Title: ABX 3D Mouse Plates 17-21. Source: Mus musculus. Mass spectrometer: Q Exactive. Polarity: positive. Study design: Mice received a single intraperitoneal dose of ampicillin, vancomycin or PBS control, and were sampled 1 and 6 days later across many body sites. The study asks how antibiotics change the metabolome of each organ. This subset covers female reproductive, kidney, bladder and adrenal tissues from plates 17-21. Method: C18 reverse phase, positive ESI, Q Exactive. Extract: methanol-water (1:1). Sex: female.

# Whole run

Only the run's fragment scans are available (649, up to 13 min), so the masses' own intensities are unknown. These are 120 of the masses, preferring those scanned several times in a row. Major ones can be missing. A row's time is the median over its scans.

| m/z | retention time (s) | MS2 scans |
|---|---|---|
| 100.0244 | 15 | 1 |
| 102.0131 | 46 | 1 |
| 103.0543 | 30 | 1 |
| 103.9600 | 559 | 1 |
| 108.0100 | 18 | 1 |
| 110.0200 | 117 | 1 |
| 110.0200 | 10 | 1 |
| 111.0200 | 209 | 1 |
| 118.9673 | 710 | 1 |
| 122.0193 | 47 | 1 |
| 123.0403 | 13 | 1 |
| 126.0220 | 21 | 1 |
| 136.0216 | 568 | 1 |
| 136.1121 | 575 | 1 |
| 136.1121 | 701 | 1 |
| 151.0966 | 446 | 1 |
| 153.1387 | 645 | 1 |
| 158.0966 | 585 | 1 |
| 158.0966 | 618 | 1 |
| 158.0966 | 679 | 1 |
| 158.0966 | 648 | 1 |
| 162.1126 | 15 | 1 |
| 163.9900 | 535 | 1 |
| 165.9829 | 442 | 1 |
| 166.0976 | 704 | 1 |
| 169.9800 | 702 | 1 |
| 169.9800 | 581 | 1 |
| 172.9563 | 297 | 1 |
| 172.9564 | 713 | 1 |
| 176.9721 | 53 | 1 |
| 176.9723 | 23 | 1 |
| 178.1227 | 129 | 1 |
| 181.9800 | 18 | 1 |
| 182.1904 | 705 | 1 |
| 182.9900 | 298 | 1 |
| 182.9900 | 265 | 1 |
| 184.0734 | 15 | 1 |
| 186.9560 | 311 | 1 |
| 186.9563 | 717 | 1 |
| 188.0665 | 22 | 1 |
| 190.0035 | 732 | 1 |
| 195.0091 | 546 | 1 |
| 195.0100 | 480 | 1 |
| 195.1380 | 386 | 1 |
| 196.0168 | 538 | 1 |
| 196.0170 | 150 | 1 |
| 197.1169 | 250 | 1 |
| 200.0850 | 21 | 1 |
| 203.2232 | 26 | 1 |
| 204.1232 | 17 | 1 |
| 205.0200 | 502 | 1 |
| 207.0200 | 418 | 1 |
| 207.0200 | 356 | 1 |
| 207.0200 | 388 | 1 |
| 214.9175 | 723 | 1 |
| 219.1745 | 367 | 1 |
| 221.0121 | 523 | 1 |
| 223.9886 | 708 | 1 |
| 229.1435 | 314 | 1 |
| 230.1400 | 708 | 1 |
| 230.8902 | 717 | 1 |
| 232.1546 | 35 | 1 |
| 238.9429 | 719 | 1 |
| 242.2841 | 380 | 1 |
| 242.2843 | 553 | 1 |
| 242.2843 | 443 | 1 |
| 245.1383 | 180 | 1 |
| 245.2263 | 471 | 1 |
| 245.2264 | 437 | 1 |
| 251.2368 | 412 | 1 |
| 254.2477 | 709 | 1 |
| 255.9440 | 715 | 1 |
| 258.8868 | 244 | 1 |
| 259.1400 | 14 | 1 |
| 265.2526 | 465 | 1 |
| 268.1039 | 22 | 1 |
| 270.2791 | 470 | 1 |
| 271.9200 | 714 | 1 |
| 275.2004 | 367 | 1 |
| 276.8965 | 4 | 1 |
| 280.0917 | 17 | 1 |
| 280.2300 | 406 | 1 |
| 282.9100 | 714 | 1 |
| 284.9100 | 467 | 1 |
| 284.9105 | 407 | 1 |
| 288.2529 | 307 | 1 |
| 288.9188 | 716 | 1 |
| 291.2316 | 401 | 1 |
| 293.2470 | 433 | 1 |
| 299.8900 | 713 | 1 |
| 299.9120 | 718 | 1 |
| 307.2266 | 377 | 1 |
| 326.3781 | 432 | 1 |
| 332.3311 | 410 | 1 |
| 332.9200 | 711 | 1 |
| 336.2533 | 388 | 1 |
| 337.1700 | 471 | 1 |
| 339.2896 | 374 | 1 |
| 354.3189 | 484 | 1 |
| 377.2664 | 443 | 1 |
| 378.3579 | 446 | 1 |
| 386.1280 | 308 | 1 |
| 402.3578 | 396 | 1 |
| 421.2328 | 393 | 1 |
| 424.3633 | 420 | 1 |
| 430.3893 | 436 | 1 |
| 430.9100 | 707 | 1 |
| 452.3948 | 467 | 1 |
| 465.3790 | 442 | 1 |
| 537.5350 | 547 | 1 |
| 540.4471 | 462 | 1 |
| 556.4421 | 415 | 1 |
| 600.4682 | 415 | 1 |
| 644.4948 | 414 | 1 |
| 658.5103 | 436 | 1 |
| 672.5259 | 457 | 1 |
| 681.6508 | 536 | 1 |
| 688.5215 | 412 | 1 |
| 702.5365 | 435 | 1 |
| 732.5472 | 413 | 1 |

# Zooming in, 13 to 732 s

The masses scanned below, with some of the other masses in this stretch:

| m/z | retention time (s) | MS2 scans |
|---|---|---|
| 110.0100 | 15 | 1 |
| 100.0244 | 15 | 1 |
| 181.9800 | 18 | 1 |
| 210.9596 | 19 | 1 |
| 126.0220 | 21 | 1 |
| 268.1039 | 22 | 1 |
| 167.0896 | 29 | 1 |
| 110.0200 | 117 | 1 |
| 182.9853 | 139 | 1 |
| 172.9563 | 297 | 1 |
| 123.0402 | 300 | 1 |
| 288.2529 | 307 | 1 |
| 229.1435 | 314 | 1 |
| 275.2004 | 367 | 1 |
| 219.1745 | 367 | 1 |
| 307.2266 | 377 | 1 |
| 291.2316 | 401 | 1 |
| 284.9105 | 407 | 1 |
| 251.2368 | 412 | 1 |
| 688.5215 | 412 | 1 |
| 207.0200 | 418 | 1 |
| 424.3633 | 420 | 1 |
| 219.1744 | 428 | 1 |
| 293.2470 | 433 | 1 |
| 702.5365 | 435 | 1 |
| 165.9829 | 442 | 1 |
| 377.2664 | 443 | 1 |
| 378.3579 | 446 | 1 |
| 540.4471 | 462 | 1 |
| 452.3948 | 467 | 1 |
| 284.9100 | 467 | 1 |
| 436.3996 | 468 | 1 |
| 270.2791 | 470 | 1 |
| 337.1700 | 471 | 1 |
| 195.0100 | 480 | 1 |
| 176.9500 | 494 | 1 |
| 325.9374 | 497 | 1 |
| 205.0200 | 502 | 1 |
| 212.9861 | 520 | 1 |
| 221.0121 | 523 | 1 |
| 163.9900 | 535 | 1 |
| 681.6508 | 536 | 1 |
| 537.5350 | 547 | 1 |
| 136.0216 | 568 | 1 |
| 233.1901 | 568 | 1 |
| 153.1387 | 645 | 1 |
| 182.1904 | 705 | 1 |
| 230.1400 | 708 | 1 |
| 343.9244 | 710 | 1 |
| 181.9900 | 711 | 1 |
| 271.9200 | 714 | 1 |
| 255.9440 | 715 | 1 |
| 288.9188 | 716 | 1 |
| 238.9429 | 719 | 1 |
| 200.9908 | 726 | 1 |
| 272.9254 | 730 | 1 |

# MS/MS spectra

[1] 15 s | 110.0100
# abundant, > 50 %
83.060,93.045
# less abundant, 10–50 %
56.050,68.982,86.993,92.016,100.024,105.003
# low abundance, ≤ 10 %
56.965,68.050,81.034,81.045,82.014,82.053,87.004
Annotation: No formula scored well. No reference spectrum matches.

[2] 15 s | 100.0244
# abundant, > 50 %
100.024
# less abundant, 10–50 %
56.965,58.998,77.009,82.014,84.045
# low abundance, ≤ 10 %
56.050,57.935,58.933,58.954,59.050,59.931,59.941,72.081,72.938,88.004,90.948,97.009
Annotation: Precursor loses H2O to 82.014. No formula scored well. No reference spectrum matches.

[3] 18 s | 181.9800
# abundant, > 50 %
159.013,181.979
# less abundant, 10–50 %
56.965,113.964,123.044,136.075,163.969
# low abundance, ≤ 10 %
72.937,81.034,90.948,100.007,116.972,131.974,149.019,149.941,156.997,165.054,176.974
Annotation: Precursor loses H2O to 163.969. No formula scored well. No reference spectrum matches.

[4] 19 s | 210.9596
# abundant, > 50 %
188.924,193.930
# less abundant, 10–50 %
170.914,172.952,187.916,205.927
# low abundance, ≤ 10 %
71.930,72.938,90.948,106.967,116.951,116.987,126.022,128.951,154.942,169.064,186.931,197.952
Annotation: Likely inorganic or metal-containing ion.

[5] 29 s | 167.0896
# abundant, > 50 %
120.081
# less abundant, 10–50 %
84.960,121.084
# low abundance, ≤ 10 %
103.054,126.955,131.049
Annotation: Likely Phenylalanine, NC(Cc1ccccc1)C(=O)O (C9H11NO2, [M+H]+). Class: Carboxylic acids and derivatives. The selected precursor is its M+1 isotope peak.

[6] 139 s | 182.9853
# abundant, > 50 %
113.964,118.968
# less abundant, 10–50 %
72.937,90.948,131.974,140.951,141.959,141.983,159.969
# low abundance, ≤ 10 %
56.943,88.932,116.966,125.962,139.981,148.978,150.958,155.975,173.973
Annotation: Likely inorganic or metal-containing ion.

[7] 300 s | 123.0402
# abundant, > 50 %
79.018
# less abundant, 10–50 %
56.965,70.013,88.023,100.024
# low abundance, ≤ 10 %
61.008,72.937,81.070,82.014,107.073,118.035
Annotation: Probably not a sample metabolite as such: magnesium adduct ion, MgC4H7N2O+.

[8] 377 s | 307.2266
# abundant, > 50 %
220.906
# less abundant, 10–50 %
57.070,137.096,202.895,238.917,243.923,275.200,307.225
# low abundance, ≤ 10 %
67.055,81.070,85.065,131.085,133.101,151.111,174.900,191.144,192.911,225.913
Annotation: Ion formula probably C19H31O3+. This scan alone may not settle the call. Much of the strong signal is not assigned to this ion.

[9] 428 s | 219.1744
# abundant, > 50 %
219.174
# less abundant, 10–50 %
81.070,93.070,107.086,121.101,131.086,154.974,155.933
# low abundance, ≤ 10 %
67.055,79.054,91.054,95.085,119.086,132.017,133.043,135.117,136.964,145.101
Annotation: Ion formula C15H23O+; adduct and structure open.
Peak assignments: m/z 67.055 C5H7+ | m/z 79.054 C6H7+ | m/z 81.070 C6H9+ | m/z 91.054 C7H7+ | m/z 93.070 C7H9+ | m/z 95.085 C7H11+ | m/z 107.086 C8H11+ | m/z 119.086 C9H11+ | m/z 121.101 C9H13+ loss of C6H10O | m/z 131.086 C10H11+ loss of C5H12O | m/z 135.117 C10H15+ loss of C5H8O | m/z 145.101 C11H13+ loss of C4H10O | m/z 219.174 C15H23O+ (precursor)

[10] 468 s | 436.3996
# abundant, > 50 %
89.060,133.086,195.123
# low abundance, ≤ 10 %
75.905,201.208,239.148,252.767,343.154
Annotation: Tentatively 2-[2-[2-(2-hexadecoxyethoxy)ethoxy]ethoxy]ethanol, CCCCCCCCCCCCCCCCOCCOCCOCCOCCO or a related isomer (C24H50O5, [M+NH4]+). Class: Organooxygen compounds.
Peak assignments: m/z 195.123 C8H19O5+

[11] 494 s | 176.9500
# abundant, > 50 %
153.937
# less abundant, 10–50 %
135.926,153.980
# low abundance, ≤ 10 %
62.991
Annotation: Likely inorganic or metal-containing ion.

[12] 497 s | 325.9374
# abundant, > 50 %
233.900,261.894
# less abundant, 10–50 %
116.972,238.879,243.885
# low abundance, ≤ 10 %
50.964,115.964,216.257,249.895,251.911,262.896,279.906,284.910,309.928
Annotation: Likely inorganic or metal-containing ion.

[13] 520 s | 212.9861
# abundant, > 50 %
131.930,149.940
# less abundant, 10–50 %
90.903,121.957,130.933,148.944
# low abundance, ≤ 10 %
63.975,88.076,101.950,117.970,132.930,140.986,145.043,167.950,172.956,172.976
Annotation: Likely inorganic or metal-containing ion.

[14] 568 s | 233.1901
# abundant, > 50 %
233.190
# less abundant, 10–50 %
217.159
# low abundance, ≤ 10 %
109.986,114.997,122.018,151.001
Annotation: C16H25O+; most likely C16H24O as [M+H]+. No structure assigned.

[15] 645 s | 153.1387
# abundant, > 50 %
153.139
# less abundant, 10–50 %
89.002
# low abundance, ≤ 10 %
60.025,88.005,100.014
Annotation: Ion formula probably C9H17N2+. This ion alone may not settle the call.

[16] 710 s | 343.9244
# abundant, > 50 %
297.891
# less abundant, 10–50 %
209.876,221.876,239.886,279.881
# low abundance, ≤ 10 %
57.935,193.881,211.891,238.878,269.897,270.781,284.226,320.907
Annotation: Likely inorganic or metal-containing ion.

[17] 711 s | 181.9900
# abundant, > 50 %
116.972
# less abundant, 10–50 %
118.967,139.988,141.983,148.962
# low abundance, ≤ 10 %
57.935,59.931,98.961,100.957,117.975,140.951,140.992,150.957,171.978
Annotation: Likely inorganic or metal-containing ion.

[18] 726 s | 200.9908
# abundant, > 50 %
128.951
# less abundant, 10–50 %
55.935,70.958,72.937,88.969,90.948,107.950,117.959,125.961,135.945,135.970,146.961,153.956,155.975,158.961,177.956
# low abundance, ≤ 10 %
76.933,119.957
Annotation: Likely inorganic or metal-containing ion.

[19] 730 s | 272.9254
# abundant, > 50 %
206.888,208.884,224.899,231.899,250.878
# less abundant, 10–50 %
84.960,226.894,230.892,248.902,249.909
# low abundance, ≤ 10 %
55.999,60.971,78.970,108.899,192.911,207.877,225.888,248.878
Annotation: Likely inorganic or metal-containing ion.

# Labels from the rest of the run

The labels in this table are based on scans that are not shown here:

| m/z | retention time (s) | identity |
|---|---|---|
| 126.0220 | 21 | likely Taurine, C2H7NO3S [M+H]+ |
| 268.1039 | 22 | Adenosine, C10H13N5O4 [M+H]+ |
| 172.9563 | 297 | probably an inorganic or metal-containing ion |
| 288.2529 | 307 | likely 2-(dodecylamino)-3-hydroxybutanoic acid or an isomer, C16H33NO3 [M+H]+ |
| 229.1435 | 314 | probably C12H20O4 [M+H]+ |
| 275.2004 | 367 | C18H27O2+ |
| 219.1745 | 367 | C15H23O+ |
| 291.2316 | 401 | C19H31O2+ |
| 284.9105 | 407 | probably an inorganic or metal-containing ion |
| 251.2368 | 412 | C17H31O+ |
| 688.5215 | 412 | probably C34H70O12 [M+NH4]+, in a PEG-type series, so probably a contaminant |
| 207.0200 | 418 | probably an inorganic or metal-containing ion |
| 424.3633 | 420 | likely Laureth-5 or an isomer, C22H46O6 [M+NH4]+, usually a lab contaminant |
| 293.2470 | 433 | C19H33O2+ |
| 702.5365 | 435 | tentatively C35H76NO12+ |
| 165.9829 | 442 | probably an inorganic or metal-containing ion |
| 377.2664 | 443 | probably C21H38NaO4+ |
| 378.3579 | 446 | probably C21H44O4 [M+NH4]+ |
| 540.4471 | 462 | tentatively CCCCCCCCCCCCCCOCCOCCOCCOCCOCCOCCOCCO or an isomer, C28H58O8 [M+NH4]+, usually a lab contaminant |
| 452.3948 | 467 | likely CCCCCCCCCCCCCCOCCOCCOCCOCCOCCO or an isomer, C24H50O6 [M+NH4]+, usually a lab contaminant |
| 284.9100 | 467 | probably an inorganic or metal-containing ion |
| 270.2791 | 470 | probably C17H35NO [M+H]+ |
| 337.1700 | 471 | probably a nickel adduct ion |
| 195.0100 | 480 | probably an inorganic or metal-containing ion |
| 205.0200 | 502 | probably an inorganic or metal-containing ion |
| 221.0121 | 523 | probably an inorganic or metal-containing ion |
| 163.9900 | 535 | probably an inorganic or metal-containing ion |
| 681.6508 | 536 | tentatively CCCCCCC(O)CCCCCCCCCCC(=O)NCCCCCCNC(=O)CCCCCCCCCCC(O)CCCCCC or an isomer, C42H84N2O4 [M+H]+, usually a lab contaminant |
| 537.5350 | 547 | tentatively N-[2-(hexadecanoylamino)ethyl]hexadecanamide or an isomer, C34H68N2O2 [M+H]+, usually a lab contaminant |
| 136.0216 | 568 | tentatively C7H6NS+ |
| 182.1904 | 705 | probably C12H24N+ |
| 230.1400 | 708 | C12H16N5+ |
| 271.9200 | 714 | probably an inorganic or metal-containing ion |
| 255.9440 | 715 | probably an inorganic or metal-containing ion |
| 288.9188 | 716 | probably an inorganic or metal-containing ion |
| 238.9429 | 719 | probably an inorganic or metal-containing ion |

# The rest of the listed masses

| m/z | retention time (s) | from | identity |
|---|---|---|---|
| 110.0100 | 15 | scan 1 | no label |
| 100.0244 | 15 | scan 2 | no label |
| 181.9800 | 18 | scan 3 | no label |
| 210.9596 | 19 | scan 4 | probably an inorganic or metal-containing ion |
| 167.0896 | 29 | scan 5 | perhaps an isotope peak of C9H12NO2+ |
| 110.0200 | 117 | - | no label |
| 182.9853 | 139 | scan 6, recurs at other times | probably an inorganic or metal-containing ion (perhaps background, or a peak's tail) |
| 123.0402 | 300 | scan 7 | probably a magnesium adduct ion |
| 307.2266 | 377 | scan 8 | tentatively C19H31O3+ (the spectrum may be mixed) |
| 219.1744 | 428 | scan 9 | C15H23O+ |
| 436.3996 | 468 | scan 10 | tentatively 2-[2-[2-(2-hexadecoxyethoxy)ethoxy]ethoxy]ethanol or an isomer, C24H50O5 [M+NH4]+, usually a lab contaminant |
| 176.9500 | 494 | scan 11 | probably an inorganic or metal-containing ion |
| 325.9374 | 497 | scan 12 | probably an inorganic or metal-containing ion |
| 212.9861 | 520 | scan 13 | probably an inorganic or metal-containing ion |
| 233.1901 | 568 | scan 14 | probably C16H24O [M+H]+ |
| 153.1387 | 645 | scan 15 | tentatively C9H17N2+ |
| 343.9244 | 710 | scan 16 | probably an inorganic or metal-containing ion |
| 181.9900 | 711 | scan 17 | probably an inorganic or metal-containing ion |
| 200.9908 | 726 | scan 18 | probably an inorganic or metal-containing ion |
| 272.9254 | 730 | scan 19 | probably an inorganic or metal-containing ion |